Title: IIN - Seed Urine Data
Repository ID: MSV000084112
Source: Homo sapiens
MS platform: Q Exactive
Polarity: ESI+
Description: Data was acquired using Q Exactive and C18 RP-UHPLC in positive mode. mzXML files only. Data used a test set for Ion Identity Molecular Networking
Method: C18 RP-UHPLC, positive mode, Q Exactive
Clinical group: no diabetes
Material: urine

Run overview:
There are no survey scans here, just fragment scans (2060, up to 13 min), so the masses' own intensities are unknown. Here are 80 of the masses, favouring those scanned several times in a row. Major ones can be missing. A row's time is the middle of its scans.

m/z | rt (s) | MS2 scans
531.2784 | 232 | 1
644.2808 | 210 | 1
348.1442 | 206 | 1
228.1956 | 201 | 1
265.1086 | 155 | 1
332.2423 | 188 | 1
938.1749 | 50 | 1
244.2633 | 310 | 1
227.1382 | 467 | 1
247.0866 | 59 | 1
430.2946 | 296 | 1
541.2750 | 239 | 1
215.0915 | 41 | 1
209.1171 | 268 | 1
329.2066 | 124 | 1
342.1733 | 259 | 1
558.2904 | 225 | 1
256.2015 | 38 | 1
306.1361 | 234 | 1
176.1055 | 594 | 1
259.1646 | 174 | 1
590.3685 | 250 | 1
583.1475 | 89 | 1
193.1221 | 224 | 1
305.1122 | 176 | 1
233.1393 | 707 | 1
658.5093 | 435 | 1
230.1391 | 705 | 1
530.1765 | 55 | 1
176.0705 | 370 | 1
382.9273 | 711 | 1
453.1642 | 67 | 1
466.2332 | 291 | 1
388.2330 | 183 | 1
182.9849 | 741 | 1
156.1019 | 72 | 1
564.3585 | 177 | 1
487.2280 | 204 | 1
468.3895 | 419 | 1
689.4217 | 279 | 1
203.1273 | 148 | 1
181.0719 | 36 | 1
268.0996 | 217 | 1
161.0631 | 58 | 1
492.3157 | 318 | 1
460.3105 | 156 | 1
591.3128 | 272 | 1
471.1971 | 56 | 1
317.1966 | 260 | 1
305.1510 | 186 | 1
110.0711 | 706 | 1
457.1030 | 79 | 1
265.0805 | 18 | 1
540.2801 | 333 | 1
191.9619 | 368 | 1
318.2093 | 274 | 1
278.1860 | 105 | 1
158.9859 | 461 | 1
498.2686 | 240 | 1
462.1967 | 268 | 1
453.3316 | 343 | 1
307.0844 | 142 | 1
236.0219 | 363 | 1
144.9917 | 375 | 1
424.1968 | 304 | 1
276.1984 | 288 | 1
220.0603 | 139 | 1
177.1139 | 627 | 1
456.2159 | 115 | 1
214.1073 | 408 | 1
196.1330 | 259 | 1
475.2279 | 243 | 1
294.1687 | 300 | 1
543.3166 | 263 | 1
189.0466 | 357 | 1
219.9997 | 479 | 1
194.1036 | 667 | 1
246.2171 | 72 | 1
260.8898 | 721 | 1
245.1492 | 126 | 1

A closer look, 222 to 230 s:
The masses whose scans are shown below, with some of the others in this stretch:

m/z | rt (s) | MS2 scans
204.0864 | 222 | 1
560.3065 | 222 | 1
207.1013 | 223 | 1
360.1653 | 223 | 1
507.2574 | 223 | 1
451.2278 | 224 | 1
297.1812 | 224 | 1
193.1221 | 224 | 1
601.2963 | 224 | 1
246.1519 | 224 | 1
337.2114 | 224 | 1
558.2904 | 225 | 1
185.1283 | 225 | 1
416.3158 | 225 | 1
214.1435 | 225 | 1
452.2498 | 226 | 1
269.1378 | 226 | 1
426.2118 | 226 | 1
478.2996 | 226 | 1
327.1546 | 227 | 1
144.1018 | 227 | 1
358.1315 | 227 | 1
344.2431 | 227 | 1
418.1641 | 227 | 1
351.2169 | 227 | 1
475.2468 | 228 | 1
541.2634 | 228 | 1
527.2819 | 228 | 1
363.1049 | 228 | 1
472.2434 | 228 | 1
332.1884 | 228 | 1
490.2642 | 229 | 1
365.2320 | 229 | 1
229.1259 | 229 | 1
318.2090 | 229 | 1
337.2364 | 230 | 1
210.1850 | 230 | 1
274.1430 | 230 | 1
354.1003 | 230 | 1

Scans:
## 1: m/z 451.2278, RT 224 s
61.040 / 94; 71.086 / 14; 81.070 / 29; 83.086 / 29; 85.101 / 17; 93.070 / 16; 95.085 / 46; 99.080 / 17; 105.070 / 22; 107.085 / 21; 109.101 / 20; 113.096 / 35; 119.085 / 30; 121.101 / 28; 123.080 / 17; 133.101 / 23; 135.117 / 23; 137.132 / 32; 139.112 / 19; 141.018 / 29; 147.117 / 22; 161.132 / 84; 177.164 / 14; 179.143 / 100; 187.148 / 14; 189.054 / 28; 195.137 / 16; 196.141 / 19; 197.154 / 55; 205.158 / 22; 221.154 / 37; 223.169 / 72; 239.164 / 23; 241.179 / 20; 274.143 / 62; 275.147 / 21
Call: Candidate ion formulas, none certain: C19H35N2O10+ 0.55. Assuming C19H35N2O10+: fragment formulas: 274.143 C16H20NO3+, 241.179 C14H25O3+, 239.164 C14H23O3+, 223.169 C14H23O2+, 221.154 C14H21O2+, 205.158 C14H21O+, 197.154 C12H21O2+, 195.137 C12H19O2+, 189.054 C11H9O3+, 187.148 C14H19+, 179.143 C12H19O+, 177.164 C13H21+, 161.132 C12H17+, 147.117 C11H15+, 141.018 C6H5O4+, 139.112 C9H15O+, 137.132 C10H17+, 135.117 C10H15+, 133.101 C10H13+, 123.080 C8H11O+, 121.101 C9H13+, 119.085 C9H11+, 113.096 C7H13O+, 109.101 C8H13+, 107.085 C8H11+, 105.070 C8H9+, 99.080 C6H11O+, 95.085 C7H11+, 93.070 C7H9+, 85.101 C6H13+, 83.086 C6H11+, 81.070 C6H9+, 71.086 C5H11+.

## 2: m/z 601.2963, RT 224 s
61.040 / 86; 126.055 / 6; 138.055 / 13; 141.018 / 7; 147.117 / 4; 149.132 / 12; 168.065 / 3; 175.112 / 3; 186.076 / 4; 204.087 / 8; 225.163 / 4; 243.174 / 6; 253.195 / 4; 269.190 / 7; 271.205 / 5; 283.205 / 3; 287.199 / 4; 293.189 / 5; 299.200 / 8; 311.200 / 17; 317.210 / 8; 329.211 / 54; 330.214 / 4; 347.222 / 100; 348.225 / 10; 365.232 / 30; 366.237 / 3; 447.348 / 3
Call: Candidate ion formulas, none certain: C28H45N2O12+ 0.38. Small ions: 149.132 C11H17+, 138.055 C7H8NO2+, 126.055 C6H8NO2+.

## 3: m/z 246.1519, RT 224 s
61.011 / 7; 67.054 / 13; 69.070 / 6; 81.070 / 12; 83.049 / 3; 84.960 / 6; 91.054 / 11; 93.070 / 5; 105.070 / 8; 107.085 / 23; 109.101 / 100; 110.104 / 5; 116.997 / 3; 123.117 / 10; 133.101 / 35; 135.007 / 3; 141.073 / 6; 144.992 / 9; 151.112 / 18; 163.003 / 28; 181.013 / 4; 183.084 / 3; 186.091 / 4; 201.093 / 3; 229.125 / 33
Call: Ion formula C12H24NO2S+; adduct and structure open. Estimated probability 0.97.
Peak assignments:
- m/z 61.011 C2H5S+
- m/z 67.054 C5H7+
- m/z 69.070 C5H9+
- m/z 81.070 C6H9+
- m/z 91.054 C7H7+
- m/z 93.070 C7H9+
- m/z 105.070 C8H9+
- m/z 107.085 C8H11+
- m/z 109.101 C8H13+
- m/z 123.117 C9H15+
- m/z 133.101 C10H13+
- m/z 141.073 C8H13S+
- m/z 151.112 C10H15O+
- m/z 229.125 C12H21O2S+ (loss of NH3)

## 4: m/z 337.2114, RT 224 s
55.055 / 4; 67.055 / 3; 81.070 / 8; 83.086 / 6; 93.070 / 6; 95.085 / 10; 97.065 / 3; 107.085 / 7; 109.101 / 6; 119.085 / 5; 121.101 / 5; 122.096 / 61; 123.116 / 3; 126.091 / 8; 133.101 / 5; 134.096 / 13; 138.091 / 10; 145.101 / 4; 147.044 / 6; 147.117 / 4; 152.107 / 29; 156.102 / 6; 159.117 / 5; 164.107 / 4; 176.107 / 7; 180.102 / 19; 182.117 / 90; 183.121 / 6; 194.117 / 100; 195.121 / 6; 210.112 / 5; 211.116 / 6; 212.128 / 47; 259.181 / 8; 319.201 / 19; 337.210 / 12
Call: Level 4: C18H28N2O4 | [M+H]+.
Peak assignments:
- m/z 81.070 C6H9+
- m/z 83.086 C6H11+
- m/z 93.070 C7H9+
- m/z 95.085 C7H11+
- m/z 107.085 C8H11+
- m/z 109.101 C8H13+
- m/z 119.085 C9H11+
- m/z 121.101 C9H13+
- m/z 122.096 C8H12N+
- m/z 126.091 C7H12NO+
- m/z 133.101 C10H13+
- m/z 134.096 C9H12N+
- m/z 138.091 C8H12NO+
- m/z 147.044 C9H7O2+
- m/z 147.117 C11H15+
- m/z 152.107 C9H14NO+
- m/z 156.102 C8H14NO2+
- m/z 159.117 C12H15+
- m/z 176.107 C11H14NO+
- m/z 180.102 C10H14NO2+
- m/z 182.117 C10H16NO2+
- m/z 194.117 C11H16NO2+
- m/z 210.112 C11H16NO3+
- m/z 212.128 C11H18NO3+
- m/z 259.181 C16H23N2O+ (loss of C2H6O3)
- m/z 319.201 C18H27N2O3+ (loss of H2O)
- m/z 337.210 C18H29N2O4+ precursor

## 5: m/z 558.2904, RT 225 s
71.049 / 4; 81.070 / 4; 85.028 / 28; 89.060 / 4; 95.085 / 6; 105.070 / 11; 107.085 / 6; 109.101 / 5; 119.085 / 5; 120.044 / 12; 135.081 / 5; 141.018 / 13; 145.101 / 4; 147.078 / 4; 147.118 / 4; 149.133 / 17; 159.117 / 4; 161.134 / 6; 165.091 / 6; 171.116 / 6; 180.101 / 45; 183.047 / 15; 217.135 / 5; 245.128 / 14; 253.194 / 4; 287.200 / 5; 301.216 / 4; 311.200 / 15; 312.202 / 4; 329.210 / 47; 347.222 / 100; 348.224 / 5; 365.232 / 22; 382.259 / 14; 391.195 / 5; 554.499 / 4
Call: Best ion formula, uncertain: C27H44NO11+. Estimated probability 0.89.
Peak assignments:
- m/z 81.070 C6H9+
- m/z 85.028 C4H5O2+
- m/z 89.060 C4H9O2+
- m/z 95.085 C7H11+
- m/z 105.070 C8H9+
- m/z 107.085 C8H11+
- m/z 109.101 C8H13+
- m/z 119.085 C9H11+
- m/z 135.081 C9H11O+
- m/z 141.018 C6H5O4+
- m/z 149.133 C11H17+
- m/z 165.091 C10H13O2+
- m/z 171.116 C13H15+
- m/z 180.101 C10H14NO2+
- m/z 287.200 C19H27O2+
- m/z 329.210 C21H29O3+
- m/z 347.222 C21H31O4+
- m/z 365.232 C21H33O5+
- m/z 382.259 C21H36NO5+
- m/z 391.195 C18H31O9+

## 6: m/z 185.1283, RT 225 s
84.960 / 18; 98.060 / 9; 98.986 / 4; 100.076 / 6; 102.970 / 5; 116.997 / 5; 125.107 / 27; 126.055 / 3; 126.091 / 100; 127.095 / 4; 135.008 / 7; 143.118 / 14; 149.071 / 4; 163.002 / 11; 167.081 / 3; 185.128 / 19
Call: Likely formula C9H16N2O2 ([M+H]+, ion C9H17N2O2+). Estimated probability 0.87.
Ranked candidates for C9H16N2O2 [M+H]+:
- N-[3-(2-oxopyrrolidin-1-yl)propyl]acetamide, CC(=O)NCCCN1CCCC1=O, p=26%
- something else, p=74%
Peak assignments:
- m/z 98.060 C5H8NO+ (loss of C4H9NO)
- m/z 100.076 C5H10NO+ (loss of C4H7NO)
- m/z 125.107 C7H13N2+ (loss of C2H4O2)
- m/z 126.091 C7H12NO+ (loss of C2H5NO)
- m/z 143.118 C7H15N2O+ (loss of C2H2O)
- m/z 185.128 C9H17N2O2+ precursor

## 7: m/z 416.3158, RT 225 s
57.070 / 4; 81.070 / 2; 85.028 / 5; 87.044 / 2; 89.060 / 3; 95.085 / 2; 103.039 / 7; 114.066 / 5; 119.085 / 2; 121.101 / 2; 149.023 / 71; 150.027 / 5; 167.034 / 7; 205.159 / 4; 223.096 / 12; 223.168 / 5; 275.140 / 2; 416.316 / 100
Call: Candidate ion formulas, none certain: C26H42NO3+ 0.42. Small ions: 114.066 C4H8N3O+, 103.039 C4H7O3+, 85.028 C4H5O2+, 57.070 C4H9+.

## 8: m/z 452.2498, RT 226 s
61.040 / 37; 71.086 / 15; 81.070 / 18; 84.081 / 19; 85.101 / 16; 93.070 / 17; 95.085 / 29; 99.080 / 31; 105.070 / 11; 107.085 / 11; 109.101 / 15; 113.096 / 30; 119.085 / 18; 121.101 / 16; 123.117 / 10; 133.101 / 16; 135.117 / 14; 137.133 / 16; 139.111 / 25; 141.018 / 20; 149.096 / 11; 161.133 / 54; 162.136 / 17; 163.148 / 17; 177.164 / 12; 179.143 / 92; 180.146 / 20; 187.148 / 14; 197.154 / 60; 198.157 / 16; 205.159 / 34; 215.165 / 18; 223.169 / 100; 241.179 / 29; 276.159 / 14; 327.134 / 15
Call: Best ion formula, uncertain: C20H38NO10+. This ion alone may not settle the call. Estimated probability 0.76.
Peak assignments:
- m/z 71.086 C5H11+
- m/z 81.070 C6H9+
- m/z 84.081 C5H10N+
- m/z 85.101 C6H13+
- m/z 93.070 C7H9+
- m/z 95.085 C7H11+
- m/z 99.080 C6H11O+
- m/z 105.070 C8H9+
- m/z 107.085 C8H11+
- m/z 109.101 C8H13+
- m/z 113.096 C7H13O+
- m/z 119.085 C9H11+
- m/z 121.101 C9H13+
- m/z 123.117 C9H15+
- m/z 133.101 C10H13+
- m/z 135.117 C10H15+
- m/z 137.133 C10H17+
- m/z 139.111 C9H15O+
- m/z 141.018 C6H5O4+
- m/z 149.096 C10H13O+
- m/z 161.133 C12H17+
- m/z 163.148 C12H19+
- m/z 177.164 C13H21+
- m/z 179.143 C12H19O+
- m/z 187.148 C14H19+
- m/z 197.154 C12H21O2+
- m/z 205.159 C14H21O+
- m/z 215.165 C12H23O3+
- m/z 223.169 C14H23O2+
- m/z 241.179 C14H25O3+

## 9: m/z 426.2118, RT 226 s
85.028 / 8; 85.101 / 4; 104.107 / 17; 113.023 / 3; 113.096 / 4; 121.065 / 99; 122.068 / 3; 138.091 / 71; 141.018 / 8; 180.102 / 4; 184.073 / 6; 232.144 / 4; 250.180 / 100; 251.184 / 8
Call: Best ion formula, uncertain: C21H32NO8+. Estimated probability 0.75.
Peak assignments:
- m/z 85.028 C4H5O2+
- m/z 104.107 C5H14NO+
- m/z 121.065 C8H9O+
- m/z 138.091 C8H12NO+
- m/z 141.018 C6H5O4+
- m/z 250.180 C15H24NO2+

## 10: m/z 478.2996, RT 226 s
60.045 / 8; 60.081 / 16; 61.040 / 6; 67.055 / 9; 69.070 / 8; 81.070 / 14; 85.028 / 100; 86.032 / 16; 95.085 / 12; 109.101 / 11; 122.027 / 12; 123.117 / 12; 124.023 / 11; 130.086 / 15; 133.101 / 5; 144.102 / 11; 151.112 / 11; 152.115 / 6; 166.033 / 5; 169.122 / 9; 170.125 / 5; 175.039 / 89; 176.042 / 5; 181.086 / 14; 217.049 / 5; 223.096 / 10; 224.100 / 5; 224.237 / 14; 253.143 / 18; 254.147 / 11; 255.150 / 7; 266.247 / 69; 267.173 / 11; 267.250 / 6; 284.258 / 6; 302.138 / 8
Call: Best ion formula, uncertain: C23H44NO9+. Estimated probability 0.50.
Peak assignments:
- m/z 60.045 C2H6NO+
- m/z 60.081 C3H10N+
- m/z 67.055 C5H7+
- m/z 69.070 C5H9+
- m/z 81.070 C6H9+
- m/z 85.028 C4H5O2+
- m/z 95.085 C7H11+
- m/z 109.101 C8H13+
- m/z 123.117 C9H15+
- m/z 130.086 C6H12NO2+
- m/z 133.101 C10H13+
- m/z 144.102 C7H14NO2+
- m/z 151.112 C10H15O+
- m/z 169.122 C10H17O2+
- m/z 175.039 C10H7O3+
- m/z 181.086 C10H13O3+
- m/z 217.049 C12H9O4+
- m/z 223.096 C12H15O4+
- m/z 224.237 C15H30N+
- m/z 253.143 C14H21O4+
- m/z 266.247 C17H32NO+
- m/z 284.258 C17H34NO2+

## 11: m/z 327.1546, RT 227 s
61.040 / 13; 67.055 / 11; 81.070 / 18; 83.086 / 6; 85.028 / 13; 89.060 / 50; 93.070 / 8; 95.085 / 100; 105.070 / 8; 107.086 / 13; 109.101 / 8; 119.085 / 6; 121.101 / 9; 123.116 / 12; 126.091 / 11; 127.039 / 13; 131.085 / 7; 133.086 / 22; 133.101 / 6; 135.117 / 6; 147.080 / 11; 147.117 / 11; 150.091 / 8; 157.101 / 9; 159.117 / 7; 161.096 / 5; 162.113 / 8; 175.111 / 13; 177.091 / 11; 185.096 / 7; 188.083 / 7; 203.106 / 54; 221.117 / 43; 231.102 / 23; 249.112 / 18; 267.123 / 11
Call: Best ion formula, uncertain: C15H23N2O6+. Estimated probability 0.59.
Peak assignments:
- m/z 67.055 C5H7+
- m/z 81.070 C6H9+
- m/z 83.086 C6H11+
- m/z 85.028 C4H5O2+
- m/z 89.060 C4H9O2+
- m/z 93.070 C7H9+
- m/z 95.085 C7H11+
- m/z 105.070 C8H9+
- m/z 107.086 C8H11+
- m/z 109.101 C8H13+
- m/z 119.085 C9H11+
- m/z 121.101 C9H13+
- m/z 123.116 C9H15+
- m/z 126.091 C7H12NO+
- m/z 127.039 C6H7O3+
- m/z 131.085 C10H11+
- m/z 133.086 C6H13O3+
- m/z 133.101 C10H13+
- m/z 135.117 C10H15+
- m/z 147.080 C10H11O+
- m/z 147.117 C11H15+
- m/z 150.091 C9H12NO+
- m/z 157.101 C12H13+
- m/z 159.117 C12H15+
- m/z 161.096 C11H13O+
- m/z 162.113 C7H16NO3+
- m/z 175.111 C12H15O+
- m/z 177.091 C11H13O2+
- m/z 185.096 C13H13O+
- m/z 203.106 C13H15O2+
- m/z 221.117 C13H17O3+
- m/z 231.102 C14H15O3+
- m/z 249.112 C14H17O4+ (loss of CH6N2O2)
- m/z 267.123 C14H19O5+ (loss of CH4N2O)

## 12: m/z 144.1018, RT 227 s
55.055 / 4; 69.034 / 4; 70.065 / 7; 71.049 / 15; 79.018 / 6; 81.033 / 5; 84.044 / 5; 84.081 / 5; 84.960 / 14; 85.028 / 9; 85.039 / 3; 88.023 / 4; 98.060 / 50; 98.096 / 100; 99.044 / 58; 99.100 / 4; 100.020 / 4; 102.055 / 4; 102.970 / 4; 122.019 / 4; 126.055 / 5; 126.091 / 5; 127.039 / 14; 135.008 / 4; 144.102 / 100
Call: Ion formula C7H14NO2+; adduct and structure open. Estimated probability 1.00.
Peak assignments:
- m/z 69.034 C4H5O+ (loss of C3H9NO)
- m/z 70.065 C4H8N+ (loss of C3H6O2)
- m/z 71.049 C4H7O+ (loss of C3H7NO)
- m/z 79.018 C5H3O+
- m/z 81.033 C5H5O+
- m/z 84.044 C4H6NO+ (loss of C3H8O)
- m/z 84.081 C5H10N+ (loss of C2H4O2)
- m/z 85.028 C4H5O2+ (loss of C3H9N)
- m/z 98.060 C5H8NO+ (loss of C2H6O)
- m/z 98.096 C6H12N+ (loss of CH2O2)
- m/z 99.044 C5H7O2+ (loss of C2H7N)
- m/z 102.055 C4H8NO2+ (loss of C3H6)
- m/z 126.091 C7H12NO+ (loss of H2O)
- m/z 144.102 C7H14NO2+ precursor

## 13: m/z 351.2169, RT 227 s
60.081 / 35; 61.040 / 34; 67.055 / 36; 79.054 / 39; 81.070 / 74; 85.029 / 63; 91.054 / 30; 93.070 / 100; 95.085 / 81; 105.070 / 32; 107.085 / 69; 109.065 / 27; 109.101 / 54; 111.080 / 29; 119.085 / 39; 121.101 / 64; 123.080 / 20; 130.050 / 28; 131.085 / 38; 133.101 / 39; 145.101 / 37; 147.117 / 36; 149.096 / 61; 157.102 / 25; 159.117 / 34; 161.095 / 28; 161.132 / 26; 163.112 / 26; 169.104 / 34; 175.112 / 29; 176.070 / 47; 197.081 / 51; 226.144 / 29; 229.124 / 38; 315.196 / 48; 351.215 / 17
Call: Likely formula C20H30O5 ([M+H]+, ion C20H31O5+). Estimated probability 0.84.
Ranked candidates for C20H30O5 [M+H]+:
- Chalcolactone, CC1CC(C)C(O)C(C)C(=O)CC(=O)OC(C)C(C)C=CC=CC1=O, p=16%
- CC1C2=CC(=O)OC2(O)CC2C1C(O)CC1C(C)(CO)CCCC21C, p=6%
- something else, p=78%
Peak assignments:
- m/z 67.055 C5H7+
- m/z 79.054 C6H7+
- m/z 81.070 C6H9+
- m/z 85.029 C4H5O2+
- m/z 91.054 C7H7+
- m/z 93.070 C7H9+
- m/z 95.085 C7H11+
- m/z 105.070 C8H9+
- m/z 107.085 C8H11+
- m/z 109.065 C7H9O+
- m/z 109.101 C8H13+
- m/z 111.080 C7H11O+
- m/z 119.085 C9H11+
- m/z 121.101 C9H13+
- m/z 123.080 C8H11O+
- m/z 131.085 C10H11+
- m/z 133.101 C10H13+
- m/z 145.101 C11H13+
- m/z 147.117 C11H15+
- m/z 149.096 C10H13O+
- m/z 157.102 C12H13+
- m/z 159.117 C12H15+
- m/z 161.095 C11H13O+
- m/z 161.132 C12H17+
- m/z 163.112 C11H15O+
- m/z 175.112 C12H15O+
- m/z 197.081 C10H13O4+
- m/z 315.196 C20H27O3+ (loss of 2 H2O)
- m/z 351.215 C20H31O5+ precursor

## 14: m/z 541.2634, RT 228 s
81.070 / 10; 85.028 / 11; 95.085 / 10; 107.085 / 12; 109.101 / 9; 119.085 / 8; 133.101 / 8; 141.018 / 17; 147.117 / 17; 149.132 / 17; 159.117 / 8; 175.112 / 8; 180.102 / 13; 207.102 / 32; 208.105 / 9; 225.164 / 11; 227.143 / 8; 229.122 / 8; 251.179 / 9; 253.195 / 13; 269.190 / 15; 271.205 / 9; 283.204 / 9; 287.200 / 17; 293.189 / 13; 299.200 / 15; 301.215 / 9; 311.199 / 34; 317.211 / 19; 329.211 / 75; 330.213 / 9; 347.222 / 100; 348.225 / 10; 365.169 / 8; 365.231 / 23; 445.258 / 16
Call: Tentatively CC12CCC(OC3OC(C(=O)O)C(O)C(O)C3O)CC1CCC1C2C(=O)CC2(C)C1CCC2(O)C(=O)CO or a related isomer (C27H40O11, [M+H]+). Estimated probability 0.51. Likely class: Steroids and steroid derivatives.
Ranked candidates for C27H40O11 [M+H]+:
- CC12CCC(OC3OC(C(=O)O)C(O)C(O)C3O)CC1CCC1C2C(=O)CC2(C)C1CCC2(O)C(=O)CO, p=33%
- CC12CCC(O)CC1CCC1C2C(=O)CC2(C)C1CCC2(O)C(=O)COC1OC(C(=O)O)C(O)C(O)C1O, p=23%
- something else, p=44%
Peak assignments:
- m/z 81.070 C6H9+
- m/z 85.028 C4H5O2+
- m/z 95.085 C7H11+
- m/z 107.085 C8H11+
- m/z 109.101 C8H13+
- m/z 119.085 C9H11+
- m/z 133.101 C10H13+
- m/z 141.018 C6H5O4+
- m/z 147.117 C11H15+
- m/z 149.132 C11H17+
- m/z 159.117 C12H15+
- m/z 175.112 C12H15O+
- m/z 207.102 C12H15O3+
- m/z 225.164 C17H21+
- m/z 227.143 C16H19O+
- m/z 229.122 C15H17O2+
- m/z 251.179 C19H23+
- m/z 253.195 C19H25+
- m/z 269.190 C19H25O+
- m/z 271.205 C19H27O+
- m/z 283.204 C20H27O+
- m/z 287.200 C19H27O2+
- m/z 293.189 C21H25O+
- m/z 299.200 C20H27O2+
- m/z 301.215 C20H29O2+
- m/z 311.199 C21H27O2+
- m/z 317.211 C20H29O3+
- m/z 329.211 C21H29O3+
- m/z 347.222 C21H31O4+
- m/z 365.231 C21H33O5+
- m/z 445.258 C26H37O6+ (loss of CH4O5)

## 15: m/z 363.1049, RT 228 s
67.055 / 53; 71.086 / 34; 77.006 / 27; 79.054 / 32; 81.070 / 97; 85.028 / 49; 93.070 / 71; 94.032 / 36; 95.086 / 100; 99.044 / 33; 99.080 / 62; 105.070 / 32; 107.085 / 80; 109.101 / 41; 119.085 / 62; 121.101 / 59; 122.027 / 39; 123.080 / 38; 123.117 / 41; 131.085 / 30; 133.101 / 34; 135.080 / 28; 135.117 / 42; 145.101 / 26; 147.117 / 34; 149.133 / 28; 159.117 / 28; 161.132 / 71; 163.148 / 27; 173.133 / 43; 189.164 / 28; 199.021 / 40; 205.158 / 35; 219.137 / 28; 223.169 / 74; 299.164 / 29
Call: Best ion formula, uncertain: C16H20NaO8+. Estimated probability 0.59.
Peak assignments:
- m/z 67.055 C5H7+
- m/z 71.086 C5H11+
- m/z 79.054 C6H7+
- m/z 81.070 C6H9+
- m/z 85.028 C4H5O2+
- m/z 93.070 C7H9+
- m/z 95.086 C7H11+
- m/z 99.044 C5H7O2+
- m/z 99.080 C6H11O+
- m/z 105.070 C8H9+
- m/z 107.085 C8H11+
- m/z 109.101 C8H13+
- m/z 119.085 C9H11+
- m/z 121.101 C9H13+
- m/z 123.080 C8H11O+
- m/z 123.117 C9H15+
- m/z 131.085 C10H11+
- m/z 133.101 C10H13+
- m/z 135.080 C9H11O+
- m/z 135.117 C10H15+
- m/z 145.101 C11H13+
- m/z 147.117 C11H15+
- m/z 149.133 C11H17+
- m/z 159.117 C12H15+
- m/z 161.132 C12H17+
- m/z 163.148 C12H19+
- m/z 173.133 C13H17+
- m/z 199.021 C6H8NaO6+

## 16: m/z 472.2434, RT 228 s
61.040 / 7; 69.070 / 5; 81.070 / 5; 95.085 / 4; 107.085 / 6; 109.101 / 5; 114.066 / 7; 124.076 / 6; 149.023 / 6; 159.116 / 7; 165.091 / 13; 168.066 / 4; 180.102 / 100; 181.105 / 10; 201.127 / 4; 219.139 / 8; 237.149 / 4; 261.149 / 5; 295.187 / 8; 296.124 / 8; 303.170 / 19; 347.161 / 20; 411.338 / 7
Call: Candidate ion formulas, none certain: C25H34N3O6+ 0.30. Small ions: 165.091 C10H13O2+, 159.116 C12H15+, 124.076 C7H10NO+, 114.066 C4H8N3O+, 107.085 C8H11+, 69.070 C5H9+.

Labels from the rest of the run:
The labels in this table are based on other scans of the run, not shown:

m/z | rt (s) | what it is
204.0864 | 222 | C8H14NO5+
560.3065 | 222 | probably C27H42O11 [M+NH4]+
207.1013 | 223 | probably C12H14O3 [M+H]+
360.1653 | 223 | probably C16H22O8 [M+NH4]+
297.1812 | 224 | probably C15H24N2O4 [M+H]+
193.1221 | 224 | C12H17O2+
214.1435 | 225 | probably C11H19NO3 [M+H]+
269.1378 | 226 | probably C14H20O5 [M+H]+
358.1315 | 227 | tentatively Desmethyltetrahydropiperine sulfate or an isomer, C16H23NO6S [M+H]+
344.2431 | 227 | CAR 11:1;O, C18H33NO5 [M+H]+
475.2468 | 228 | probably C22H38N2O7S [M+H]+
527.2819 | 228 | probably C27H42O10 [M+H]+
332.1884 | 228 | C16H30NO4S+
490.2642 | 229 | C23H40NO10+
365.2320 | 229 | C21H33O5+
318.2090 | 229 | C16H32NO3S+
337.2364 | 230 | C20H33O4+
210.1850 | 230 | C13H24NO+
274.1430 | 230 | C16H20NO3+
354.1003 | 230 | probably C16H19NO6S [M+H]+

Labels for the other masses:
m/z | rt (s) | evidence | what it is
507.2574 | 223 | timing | probably [M+H-2H2O]+ of the molecule that gives 560.3065 (C27H42O11)
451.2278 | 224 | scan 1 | no label
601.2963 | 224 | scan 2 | no label
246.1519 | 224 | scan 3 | C12H24NO2S+
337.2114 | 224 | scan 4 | probably C18H28N2O4 [M+H]+
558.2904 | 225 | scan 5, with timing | probably [M+NH4]+ of the molecule that gives 541.2634 (C27H40O11)
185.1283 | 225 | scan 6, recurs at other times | probably C9H16N2O2 [M+H]+ (perhaps background, or a peak's tail)
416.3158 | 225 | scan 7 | no label
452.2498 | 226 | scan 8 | tentatively C20H38NO10+
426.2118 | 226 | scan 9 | tentatively C21H32NO8+
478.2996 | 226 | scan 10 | tentatively C23H44NO9+
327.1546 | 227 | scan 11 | tentatively C15H23N2O6+
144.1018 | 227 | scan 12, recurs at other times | C7H14NO2+ (perhaps background, or a peak's tail)
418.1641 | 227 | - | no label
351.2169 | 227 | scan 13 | probably C20H30O5 [M+H]+
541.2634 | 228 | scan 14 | tentatively CC12CCC(OC3OC(C(=O)O)C(O)C(O)C3O)CC1CCC1C2C(=O)CC2(C)C1CCC2(O)C(=O)CO or an isomer, C27H40O11 [M+H]+
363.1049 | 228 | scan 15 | tentatively C16H20NaO8+
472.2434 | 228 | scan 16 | no label
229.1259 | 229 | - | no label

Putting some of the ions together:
- At 222 s, 2 masses probably come from one molecule, C27H42O11: 560.3065 [M+NH4]+ and 507.2574 [M+H-2H2O]+.
- At 228 s, 2 masses probably come from one molecule, tentatively CC12CCC(OC3OC(C(=O)O)C(O)C(O)C3O)CC1CCC1C2C(=O)CC2(C)C1CCC2(O)C(=O)CO or an isomer (C27H40O11): 541.2634 [M+H]+ and 558.2904 [M+NH4]+.